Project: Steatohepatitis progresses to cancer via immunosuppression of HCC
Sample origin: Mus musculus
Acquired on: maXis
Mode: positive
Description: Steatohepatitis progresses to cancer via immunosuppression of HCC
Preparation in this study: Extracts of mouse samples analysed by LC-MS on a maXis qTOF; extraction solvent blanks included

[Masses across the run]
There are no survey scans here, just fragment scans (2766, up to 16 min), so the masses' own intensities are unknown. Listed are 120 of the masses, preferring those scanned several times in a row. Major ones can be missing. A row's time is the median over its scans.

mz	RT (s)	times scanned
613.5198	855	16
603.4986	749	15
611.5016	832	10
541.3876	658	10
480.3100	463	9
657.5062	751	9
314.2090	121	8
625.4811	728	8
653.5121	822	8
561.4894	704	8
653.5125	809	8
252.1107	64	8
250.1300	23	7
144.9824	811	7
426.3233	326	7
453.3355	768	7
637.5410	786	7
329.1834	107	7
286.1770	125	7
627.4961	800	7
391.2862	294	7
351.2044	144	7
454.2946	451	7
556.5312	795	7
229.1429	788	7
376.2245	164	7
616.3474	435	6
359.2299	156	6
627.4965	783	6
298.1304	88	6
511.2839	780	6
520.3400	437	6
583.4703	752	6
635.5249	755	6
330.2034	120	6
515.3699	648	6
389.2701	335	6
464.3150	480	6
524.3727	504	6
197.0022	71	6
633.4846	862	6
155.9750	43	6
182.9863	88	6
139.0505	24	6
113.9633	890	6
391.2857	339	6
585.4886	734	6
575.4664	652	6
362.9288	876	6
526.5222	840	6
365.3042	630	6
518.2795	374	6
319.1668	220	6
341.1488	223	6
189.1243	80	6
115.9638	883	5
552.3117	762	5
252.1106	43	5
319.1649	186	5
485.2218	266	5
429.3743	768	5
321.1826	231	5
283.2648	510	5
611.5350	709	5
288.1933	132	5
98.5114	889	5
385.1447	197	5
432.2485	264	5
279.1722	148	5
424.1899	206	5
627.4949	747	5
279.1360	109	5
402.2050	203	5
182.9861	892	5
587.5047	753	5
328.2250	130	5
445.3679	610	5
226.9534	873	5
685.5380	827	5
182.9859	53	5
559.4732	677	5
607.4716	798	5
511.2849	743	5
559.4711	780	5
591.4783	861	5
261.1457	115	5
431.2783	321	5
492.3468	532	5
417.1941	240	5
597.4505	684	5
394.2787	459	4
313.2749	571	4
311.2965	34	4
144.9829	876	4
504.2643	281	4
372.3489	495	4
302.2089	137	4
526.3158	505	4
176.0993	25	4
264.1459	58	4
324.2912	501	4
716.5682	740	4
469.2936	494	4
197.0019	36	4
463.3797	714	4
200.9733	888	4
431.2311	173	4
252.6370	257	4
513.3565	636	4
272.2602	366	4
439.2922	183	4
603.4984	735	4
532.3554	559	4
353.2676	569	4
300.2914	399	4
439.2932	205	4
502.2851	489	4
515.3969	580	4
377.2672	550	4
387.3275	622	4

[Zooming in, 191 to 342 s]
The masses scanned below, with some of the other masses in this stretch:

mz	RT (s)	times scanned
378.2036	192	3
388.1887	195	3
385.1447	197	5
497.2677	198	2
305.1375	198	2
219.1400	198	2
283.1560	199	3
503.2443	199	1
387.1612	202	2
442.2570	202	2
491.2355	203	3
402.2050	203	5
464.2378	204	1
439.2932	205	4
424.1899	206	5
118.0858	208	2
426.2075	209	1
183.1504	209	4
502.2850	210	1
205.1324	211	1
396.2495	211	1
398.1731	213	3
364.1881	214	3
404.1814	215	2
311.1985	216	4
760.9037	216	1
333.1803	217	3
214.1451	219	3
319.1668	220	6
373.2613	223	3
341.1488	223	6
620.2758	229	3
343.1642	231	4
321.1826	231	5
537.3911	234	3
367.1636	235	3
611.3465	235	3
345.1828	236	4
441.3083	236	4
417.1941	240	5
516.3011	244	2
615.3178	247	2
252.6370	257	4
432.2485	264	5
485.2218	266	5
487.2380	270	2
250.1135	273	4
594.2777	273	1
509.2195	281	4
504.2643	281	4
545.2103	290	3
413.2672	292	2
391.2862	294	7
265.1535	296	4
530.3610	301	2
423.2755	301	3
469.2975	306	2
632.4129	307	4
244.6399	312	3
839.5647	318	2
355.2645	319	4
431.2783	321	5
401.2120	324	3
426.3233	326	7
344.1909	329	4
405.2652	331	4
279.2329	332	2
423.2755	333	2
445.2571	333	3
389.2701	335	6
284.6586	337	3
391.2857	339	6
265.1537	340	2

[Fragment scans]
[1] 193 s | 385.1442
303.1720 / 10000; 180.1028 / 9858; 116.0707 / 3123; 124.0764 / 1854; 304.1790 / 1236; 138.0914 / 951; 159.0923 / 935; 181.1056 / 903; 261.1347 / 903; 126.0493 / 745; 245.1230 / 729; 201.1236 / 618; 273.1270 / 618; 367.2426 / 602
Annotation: Ion formula probably C17H25N2O6S+. This scan alone may not settle the call.
Fragment ions: m/z 116.0707 C5H10NO2+ | m/z 124.0764 C7H10NO+ | m/z 138.0914 C8H12NO+ | m/z 159.0923 C10H11N2+ | m/z 180.1028 C10H14NO2+ | m/z 201.1236 C9H17N2O3+ loss of C8H8O3S | m/z 261.1347 C12H21O6+ loss of C5H4N2S | m/z 273.1270 C12H21N2O3S+ loss of C5H4O3 | m/z 303.1720 C17H23N2O3+ loss of H2O3S | m/z 304.1790 C17H24N2O3+•

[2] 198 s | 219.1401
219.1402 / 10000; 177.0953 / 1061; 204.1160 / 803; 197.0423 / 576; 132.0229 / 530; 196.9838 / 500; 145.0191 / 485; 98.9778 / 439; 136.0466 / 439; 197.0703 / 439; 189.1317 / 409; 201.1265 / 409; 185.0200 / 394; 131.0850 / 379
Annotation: Unknown.

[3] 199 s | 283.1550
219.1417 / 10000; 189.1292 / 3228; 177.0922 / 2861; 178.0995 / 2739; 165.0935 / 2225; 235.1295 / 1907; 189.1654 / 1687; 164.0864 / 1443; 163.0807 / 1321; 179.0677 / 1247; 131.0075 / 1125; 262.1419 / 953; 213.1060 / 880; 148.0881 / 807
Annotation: Ion formula probably C15H23O5+. Some main peaks are unassigned, so the spectrum may be mixed.

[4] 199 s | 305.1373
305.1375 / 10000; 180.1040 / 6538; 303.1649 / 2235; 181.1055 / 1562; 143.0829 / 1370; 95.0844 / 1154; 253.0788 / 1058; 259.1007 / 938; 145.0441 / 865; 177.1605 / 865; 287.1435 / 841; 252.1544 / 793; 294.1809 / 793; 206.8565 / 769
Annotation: Ion formula probably C15H22NaO5+. Another ion of the same compound would help confirm this.

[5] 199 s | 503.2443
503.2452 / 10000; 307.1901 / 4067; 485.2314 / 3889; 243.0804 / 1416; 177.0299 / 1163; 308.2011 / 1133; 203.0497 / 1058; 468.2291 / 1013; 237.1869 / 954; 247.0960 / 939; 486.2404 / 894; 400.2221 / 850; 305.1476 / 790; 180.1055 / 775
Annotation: Losses from the precursor: H2O to 485.2314. Formula candidates: C23H39N2O8S+ 0.25.

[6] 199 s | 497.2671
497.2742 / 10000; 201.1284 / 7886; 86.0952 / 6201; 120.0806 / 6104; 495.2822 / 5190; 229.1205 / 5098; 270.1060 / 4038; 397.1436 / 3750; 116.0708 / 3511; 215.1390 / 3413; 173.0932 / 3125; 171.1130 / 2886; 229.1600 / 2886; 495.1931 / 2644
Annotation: Low-mass fragments fit 120.0806 C8H10N+, 116.0708 C5H10NO2+. Often a marker: 120.0806 (phenylalanine immonium); isomers are possible.

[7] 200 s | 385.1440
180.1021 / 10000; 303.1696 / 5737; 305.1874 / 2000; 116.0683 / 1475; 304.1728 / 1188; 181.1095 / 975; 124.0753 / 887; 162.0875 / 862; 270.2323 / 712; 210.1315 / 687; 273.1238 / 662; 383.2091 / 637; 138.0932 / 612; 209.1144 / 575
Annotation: Ion formula probably C17H25N2O6S+. This scan alone may not settle the call.
Fragment ions: m/z 124.0753 C7H10NO+ | m/z 180.1021 C10H14NO2+ | m/z 209.1144 C7H17N2O5+ loss of C10H8OS | m/z 210.1315 C12H20NS+ loss of C5H5NO6 | m/z 273.1238 C15H17N2O3+ | m/z 303.1696 C17H23N2O3+ loss of H2O3S | m/z 305.1874 C17H25N2O3+ loss of SO3

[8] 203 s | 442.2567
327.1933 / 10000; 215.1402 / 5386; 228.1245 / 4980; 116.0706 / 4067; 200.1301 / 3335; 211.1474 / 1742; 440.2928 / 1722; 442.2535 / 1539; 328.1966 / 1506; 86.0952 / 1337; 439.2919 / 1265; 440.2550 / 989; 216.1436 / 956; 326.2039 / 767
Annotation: Tentatively COC(=O)CCC(=O)NC(CC(C)C)C(=O)NC(C(=O)N1CCCC1C(=O)O)C(C)C or a related isomer (C21H35N3O7, [M+H]+). Likely class: Carboxylic acids and derivatives.
Possible structures for C21H35N3O7 [M+H]+ (probability): 11% COC(=O)CCC(=O)NC(CC(C)C)C(=O)NC(C(=O)N1CCCC1C(=O)O)C(C)C | 3% CC(C)CC(NC(=O)CCCC(=O)O)C(=O)NC(C(=O)N1CCCC1C(=O)O)C(C)C (in silico) | 86% something else
Fragment ions: m/z 116.0706 C5H10NO2+ | m/z 200.1301 C13H16N2+• | m/z 211.1474 C16H19+ | m/z 215.1402 C10H19N2O3+ | m/z 228.1245 C11H18NO4+ | m/z 327.1933 C16H27N2O5+ loss of C5H9NO2 | m/z 442.2535 C21H36N3O7+ (precursor)

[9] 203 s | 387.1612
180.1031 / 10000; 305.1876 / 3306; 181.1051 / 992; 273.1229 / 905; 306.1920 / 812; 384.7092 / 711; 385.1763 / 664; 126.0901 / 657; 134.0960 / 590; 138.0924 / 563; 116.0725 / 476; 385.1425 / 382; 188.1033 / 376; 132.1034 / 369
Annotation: Low-mass fragments fit 138.0924 C8H12NO+, 134.0960 C9H12N+.

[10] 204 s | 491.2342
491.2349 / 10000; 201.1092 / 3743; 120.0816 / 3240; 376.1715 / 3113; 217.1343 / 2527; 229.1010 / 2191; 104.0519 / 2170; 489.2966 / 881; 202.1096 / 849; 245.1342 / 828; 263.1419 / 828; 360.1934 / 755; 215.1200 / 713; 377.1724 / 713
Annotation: Ion C24H35N4O5S+, likely [M+H]+ of C24H34N4O5S; structure open.
Possible structures for C24H34N4O5S [M+H]+ (probability): 11% CSCCC(N)C(=O)N1CCCC1C(=O)NC(Cc1ccccc1)C(=O)N1CCCC1C(=O)O (in silico) | 3% CSCCC(NC(=O)C1CCCN1)C(=O)NC(Cc1ccccc1)C(=O)N1CCCC1C(=O)O (in silico) | 86% something else
Fragment ions: m/z 120.0816 C8H10N+ | m/z 217.1343 C13H17N2O+ | m/z 245.1342 C19H17+ | m/z 263.1419 C11H23N2O3S+ | m/z 360.1934 C19H26N3O4+ loss of C5H9NOS | m/z 491.2349 C24H35N4O5S+ (precursor)

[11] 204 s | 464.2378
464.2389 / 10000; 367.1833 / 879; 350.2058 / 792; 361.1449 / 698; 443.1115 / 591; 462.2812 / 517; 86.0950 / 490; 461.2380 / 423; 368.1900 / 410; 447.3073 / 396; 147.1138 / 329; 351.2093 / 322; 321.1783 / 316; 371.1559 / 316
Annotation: Comes out with scan 8, and the two masses fit one molecule, C21H35N3O7, as [M+H]+ there and [M+Na]+ here. That would make the ion C21H35N3NaO7+.

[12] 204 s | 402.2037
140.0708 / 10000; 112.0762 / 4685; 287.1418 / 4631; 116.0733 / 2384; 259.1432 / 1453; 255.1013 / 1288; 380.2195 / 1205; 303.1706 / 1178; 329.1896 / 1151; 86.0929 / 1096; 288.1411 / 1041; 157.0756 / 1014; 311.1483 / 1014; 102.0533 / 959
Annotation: Ion C21H28N3O5+, likely [M+H]+ of C21H27N3O5; structure open.
Possible structures for C21H27N3O5 [M+H]+ (probability): 11% CC(=O)N1CCCC1C(=O)NC(Cc1ccccc1)C(=O)N1CCCC1C(=O)O (in silico) | 89% something else
Fragment ions: m/z 112.0762 C6H10NO+ | m/z 140.0708 C7H10NO2+ | m/z 157.0756 C10H9N2+ | m/z 255.1013 C16H15O3+ loss of C5H13N3O2 | m/z 259.1432 C15H19N2O2+ loss of C6H9NO3 | m/z 287.1418 C19H17N3+• | m/z 303.1706 C17H23N2O3+ loss of C4H5NO2 | m/z 311.1483 C14H21N3O5+•

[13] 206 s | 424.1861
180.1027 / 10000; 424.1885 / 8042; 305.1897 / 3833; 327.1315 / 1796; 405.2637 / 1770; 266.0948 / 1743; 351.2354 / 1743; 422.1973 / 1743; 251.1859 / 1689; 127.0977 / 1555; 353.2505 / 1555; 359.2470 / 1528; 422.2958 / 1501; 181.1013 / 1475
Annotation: Appears at about the same time as scan 12, and the two masses fit one molecule, C21H27N3O5, as [M+H]+ there and [M+Na]+ here. The ion is then C21H27N3NaO5+.
Fragment ions: m/z 180.1027 C10H14NO2+ | m/z 181.1013 C14H13+ | m/z 327.1315 C16H20N2NaO4+ loss of C5H7NO | m/z 424.1885 C21H27N3NaO5+ (precursor)

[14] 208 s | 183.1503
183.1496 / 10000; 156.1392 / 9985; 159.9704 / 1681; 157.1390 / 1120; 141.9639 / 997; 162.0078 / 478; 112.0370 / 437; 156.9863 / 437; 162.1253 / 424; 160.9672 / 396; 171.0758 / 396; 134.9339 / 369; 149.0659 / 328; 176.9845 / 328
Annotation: Ion C10H19N2O+, likely [M+H]+ of C10H18N2O; structure open. This scan alone may not settle the call.
Fragment ions: m/z 156.1392 C9H18NO+ loss of HCN | m/z 183.1496 C10H19N2O+ (precursor)

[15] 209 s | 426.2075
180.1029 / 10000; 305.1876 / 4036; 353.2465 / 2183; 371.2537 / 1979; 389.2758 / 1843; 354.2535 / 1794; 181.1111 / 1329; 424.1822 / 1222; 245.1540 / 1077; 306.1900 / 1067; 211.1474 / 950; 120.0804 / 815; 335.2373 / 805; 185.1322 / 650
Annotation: Low-mass fragments fit 120.0804 C8H10N+.

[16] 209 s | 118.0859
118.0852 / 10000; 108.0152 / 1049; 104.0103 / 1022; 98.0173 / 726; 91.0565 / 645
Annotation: Ion formula probably C5H12NO2+. This scan alone may not settle the call.

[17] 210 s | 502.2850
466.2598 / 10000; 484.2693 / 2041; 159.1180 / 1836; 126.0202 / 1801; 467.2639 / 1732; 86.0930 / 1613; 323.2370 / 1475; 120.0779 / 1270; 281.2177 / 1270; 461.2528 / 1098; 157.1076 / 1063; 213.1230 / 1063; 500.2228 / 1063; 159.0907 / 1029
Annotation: Ion formula C25H44NO7S+; adduct and structure open. This scan alone may not settle the call.

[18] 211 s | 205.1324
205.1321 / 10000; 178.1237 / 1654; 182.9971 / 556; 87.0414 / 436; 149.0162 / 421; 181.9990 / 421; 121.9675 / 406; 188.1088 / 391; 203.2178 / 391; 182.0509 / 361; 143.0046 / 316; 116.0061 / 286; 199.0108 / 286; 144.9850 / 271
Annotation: Elutes with scan 14, and together they fit one molecule, C10H18N2O, as [M+H]+ there and [M+Na]+ here. So this ion is probably C10H18N2NaO+.

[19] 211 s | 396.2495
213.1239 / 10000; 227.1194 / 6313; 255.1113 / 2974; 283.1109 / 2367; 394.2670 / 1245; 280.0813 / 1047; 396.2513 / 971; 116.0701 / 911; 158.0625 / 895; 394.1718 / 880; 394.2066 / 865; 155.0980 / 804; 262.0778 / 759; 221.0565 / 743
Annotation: Ion C20H34N3O5+, likely [M+H]+ of C20H33N3O5; structure open. This scan alone may not settle the call.
Fragment ions: m/z 116.0701 C5H10NO2+ | m/z 213.1239 C10H17N2O3+ loss of C10H17NO2 | m/z 255.1113 C12H17NO5+• | m/z 396.2513 C20H34N3O5+ (precursor)

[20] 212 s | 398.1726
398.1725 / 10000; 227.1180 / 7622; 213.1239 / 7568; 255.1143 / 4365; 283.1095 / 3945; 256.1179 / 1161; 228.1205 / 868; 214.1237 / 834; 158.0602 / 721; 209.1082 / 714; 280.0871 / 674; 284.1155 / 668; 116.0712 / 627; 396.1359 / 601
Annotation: Ion C21H24N3O5+, likely [M+H]+ of C21H23N3O5; structure open.
Possible structures for C21H23N3O5 [M+H]+ (probability): 21% O=C(Cc1c[nH]c2ccccc12)C(=O)N1CCCC1C(=O)N1CCCC1C(=O)O (in silico) | 79% something else
Fragment ions: m/z 116.0712 C5H10NO2+ | m/z 158.0602 C10H8NO+ | m/z 209.1082 C14H13N2+ loss of C7H11NO5 | m/z 213.1239 C10H17N2O3+ loss of C11H7NO2 | m/z 214.1237 C14H16NO+ loss of C7H8N2O4 | m/z 227.1180 C14H15N2O+ loss of C7H9NO4 | m/z 255.1143 C15H15N2O2+ loss of C6H9NO3 | m/z 280.0871 C19H10N3+ | m/z 283.1095 C16H15N2O3+ loss of C5H9NO2 | m/z 398.1725 C21H24N3O5+ (precursor)

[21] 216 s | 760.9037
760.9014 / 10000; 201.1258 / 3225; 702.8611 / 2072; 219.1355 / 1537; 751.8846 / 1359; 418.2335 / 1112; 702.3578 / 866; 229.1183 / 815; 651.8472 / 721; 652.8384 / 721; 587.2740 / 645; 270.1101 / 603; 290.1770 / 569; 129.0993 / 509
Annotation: Unassigned.

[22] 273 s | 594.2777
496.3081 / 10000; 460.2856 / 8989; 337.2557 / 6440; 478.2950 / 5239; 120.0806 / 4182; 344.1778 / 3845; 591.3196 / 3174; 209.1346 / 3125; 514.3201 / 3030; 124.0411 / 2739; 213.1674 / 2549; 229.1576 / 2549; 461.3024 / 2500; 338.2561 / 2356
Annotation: Losses from the precursor: SO3 to 514.3201. Low-mass fragments fit 120.0806 C8H10N+. Often a marker: 120.0806 (phenylalanine immonium); isomers are possible.

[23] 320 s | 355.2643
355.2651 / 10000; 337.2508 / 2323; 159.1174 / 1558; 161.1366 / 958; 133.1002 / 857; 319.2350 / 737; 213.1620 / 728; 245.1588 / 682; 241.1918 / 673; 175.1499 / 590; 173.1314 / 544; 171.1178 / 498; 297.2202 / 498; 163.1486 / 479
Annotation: Ion formula C24H35O2+; adduct and structure open. This scan alone may not settle the call.

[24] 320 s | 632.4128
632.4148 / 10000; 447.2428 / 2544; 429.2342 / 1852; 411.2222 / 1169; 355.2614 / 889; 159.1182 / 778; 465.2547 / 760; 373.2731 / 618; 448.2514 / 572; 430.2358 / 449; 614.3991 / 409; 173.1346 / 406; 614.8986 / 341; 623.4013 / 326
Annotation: Low-mass fragments fit 159.1182 C12H15+.

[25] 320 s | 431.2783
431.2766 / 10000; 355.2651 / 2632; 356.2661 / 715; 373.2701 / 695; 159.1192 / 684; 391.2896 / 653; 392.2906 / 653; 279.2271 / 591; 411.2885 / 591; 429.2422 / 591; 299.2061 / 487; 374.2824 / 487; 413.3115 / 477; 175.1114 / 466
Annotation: Ion formula C24H40NaO5+; adduct and structure open.

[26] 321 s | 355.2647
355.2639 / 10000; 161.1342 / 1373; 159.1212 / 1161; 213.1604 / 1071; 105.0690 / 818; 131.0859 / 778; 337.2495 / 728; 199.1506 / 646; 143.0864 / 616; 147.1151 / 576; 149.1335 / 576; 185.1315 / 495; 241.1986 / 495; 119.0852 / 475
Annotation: Ion formula C24H35O2+; adduct and structure open. This scan alone may not settle the call.

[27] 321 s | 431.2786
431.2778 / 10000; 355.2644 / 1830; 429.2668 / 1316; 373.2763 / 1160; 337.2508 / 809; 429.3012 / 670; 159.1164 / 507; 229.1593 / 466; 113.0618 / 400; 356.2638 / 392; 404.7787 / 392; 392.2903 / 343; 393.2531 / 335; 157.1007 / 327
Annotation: Low-mass fragments fit 157.1007 C12H13+.

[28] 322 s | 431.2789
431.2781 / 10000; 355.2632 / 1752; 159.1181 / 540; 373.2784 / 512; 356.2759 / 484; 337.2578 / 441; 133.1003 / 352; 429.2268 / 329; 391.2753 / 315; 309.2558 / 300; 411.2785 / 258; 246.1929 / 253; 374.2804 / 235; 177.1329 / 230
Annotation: Ion formula probably C24H40NaO5+.

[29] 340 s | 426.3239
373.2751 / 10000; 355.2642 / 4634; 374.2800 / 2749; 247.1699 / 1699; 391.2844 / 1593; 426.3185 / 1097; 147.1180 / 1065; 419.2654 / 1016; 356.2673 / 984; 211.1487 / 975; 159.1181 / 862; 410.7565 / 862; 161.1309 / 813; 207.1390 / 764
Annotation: [M+NH4]+ of C24H40O5; probably cholic acid, CC(CCC(=O)O)C1CCC2C3C(O)CC4CC(O)CCC4(C)C3CC(O)C12C or a near isomer. Likely class: Steroids and steroid derivatives.
Possible structures for C24H40O5 [M+NH4]+ (probability): 35% cholic acid, CC(CCC(=O)O)C1CCC2C3C(O)CC4CC(O)CCC4(C)C3CC(O)C12C | 16% Muricholic acid, CC(CCC(=O)O)C1CCC2C3C(O)C(O)C4CC(O)CCC4(C)C3CCC12C | 5% 1,3,12-Trihydroxycholan-24-oic acid, CC(CCC(=O)O)C1CCC2C3CCC4CC(O)CC(O)C4(C)C3CC(O)C12C | 4% avicholic acid, CC(CCC(=O)O)C1C(O)CC2C3C(O)CC4CC(O)CCC4(C)C3CCC21C | 4% 6a,12a-Dihydroxylithocholic acid, CC(CCC(=O)O)C1CCC2C3CC(O)C4CC(O)CCC4(C)C3CC(O)C12C | 36% something else
Fragment ions: m/z 147.1180 C11H15+ | m/z 159.1181 C12H15+ | m/z 207.1390 C13H19O2+ | m/z 211.1487 C16H19+ | m/z 355.2642 C24H35O2+ | m/z 373.2751 C24H37O3+ loss of 2 H2O + NH3 | m/z 391.2844 C24H39O4+ loss of H2O + NH3 | m/z 426.3185 C24H44NO5+ (precursor)

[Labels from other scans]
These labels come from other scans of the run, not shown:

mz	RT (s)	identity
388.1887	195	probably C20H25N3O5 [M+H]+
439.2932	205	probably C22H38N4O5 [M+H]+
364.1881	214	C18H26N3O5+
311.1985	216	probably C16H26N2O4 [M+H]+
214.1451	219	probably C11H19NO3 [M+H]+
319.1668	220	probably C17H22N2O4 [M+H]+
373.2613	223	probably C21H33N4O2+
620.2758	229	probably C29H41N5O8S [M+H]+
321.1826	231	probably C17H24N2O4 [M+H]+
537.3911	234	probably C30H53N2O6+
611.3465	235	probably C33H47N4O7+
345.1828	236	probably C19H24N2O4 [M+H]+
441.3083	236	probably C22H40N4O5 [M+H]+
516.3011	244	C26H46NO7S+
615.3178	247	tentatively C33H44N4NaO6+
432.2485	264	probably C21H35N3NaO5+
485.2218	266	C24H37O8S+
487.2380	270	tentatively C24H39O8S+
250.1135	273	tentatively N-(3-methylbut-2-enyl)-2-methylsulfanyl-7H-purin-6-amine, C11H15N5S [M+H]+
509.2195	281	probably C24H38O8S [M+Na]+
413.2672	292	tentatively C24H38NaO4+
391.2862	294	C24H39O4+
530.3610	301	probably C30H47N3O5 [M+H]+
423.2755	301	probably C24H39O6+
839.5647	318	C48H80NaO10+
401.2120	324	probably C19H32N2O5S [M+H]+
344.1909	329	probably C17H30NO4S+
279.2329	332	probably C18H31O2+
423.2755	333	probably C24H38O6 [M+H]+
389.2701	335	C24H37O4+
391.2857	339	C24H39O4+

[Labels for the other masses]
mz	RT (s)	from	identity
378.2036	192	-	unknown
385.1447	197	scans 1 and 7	tentatively C17H25N2O6S+
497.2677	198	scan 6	unknown
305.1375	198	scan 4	tentatively C15H22NaO5+
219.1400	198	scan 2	unknown
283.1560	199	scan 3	tentatively C15H23O5+ (the spectrum may be mixed)
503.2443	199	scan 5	unknown
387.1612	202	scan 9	unknown
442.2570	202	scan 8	tentatively COC(=O)CCC(=O)NC(CC(C)C)C(=O)NC(C(=O)N1CCCC1C(=O)O)C(C)C or an isomer, C21H35N3O7 [M+H]+
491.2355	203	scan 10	probably C24H34N4O5S [M+H]+
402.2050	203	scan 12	probably C21H27N3O5 [M+H]+
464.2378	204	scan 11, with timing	probably [M+Na]+ of the molecule that gives 442.2570 (C21H35N3O7)
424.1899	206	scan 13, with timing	probably [M+Na]+ of the molecule that gives 402.2050 (C21H27N3O5)
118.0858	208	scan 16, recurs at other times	tentatively C5H12NO2+ (perhaps background, or a peak's tail)
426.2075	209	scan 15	unknown
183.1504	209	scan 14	probably C10H18N2O [M+H]+
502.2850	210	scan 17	probably C25H44NO7S+
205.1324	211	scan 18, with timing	probably [M+Na]+ of the molecule that gives 183.1504 (C10H18N2O)
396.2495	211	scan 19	probably C20H33N3O5 [M+H]+
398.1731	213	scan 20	probably C21H23N3O5 [M+H]+
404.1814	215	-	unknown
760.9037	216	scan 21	unknown
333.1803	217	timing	probably [M+Na]+ of the molecule that gives 311.1985 (C16H26N2O4)
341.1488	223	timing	probably [M+Na]+ of the molecule that gives 319.1668 (C17H22N2O4)
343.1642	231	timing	probably [M+Na]+ of the molecule that gives 321.1826 (C17H24N2O4)
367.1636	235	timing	probably [M+Na]+ of the molecule that gives 345.1828 (C19H24N2O4)
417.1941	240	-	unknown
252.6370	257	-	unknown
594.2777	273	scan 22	unknown
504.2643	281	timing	probably [M+NH4]+ of the molecule that gives 509.2195 (C24H38O8S)
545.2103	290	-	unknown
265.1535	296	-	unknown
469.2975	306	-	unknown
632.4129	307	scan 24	unknown
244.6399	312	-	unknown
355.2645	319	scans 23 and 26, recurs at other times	probably C24H35O2+ (perhaps background, or a peak's tail)
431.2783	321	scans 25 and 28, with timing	probably [M+Na]+ of the molecule that gives 426.3233 (likely cholic acid or an isomer)
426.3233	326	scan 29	likely cholic acid or an isomer, C24H40O5 [M+NH4]+
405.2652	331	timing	probably [M+H-H2O]+ of the molecule that gives 423.2755 (C24H38O6)
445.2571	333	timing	probably [M+Na]+ of the molecule that gives 423.2755 (C24H38O6)
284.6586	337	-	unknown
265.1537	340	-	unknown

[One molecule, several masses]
- At 202 s, 2 masses probably come from one molecule, tentatively COC(=O)CCC(=O)NC(CC(C)C)C(=O)NC(C(=O)N1CCCC1C(=O)O)C(C)C or an isomer (C21H35N3O7): 442.2570 [M+H]+ and 464.2378 [M+Na]+.
- At 203 s, 2 masses probably come from one molecule, C21H27N3O5: 402.2050 [M+H]+ and 424.1899 [M+Na]+.
- At 209 s, 2 masses probably come from one molecule, C10H18N2O: 183.1504 [M+H]+ and 205.1324 [M+Na]+.
- At 216 s, 2 masses probably come from one molecule, C16H26N2O4: 311.1985 [M+H]+ and 333.1803 [M+Na]+.
- At 220 s, 2 masses probably come from one molecule, C17H22N2O4: 319.1668 [M+H]+ and 341.1488 [M+Na]+.
- At 231 s, 2 masses probably come from one molecule, C17H24N2O4: 321.1826 [M+H]+ and 343.1642 [M+Na]+.
- At 236 s, 2 masses probably come from one molecule, C19H24N2O4: 345.1828 [M+H]+ and 367.1636 [M+Na]+.
- At 281 s, 2 masses probably come from one molecule, C24H38O8S: 509.2195 [M+Na]+ and 504.2643 [M+NH4]+.
- At 326 s, 2 masses probably come from one molecule, likely cholic acid or an isomer (C24H40O5): 426.3233 [M+NH4]+ and 431.2783 [M+Na]+.
- At 333 s, 3 masses probably come from one molecule, C24H38O6: 423.2755 [M+H]+, 445.2571 [M+Na]+ and 405.2652 [M+H-H2O]+.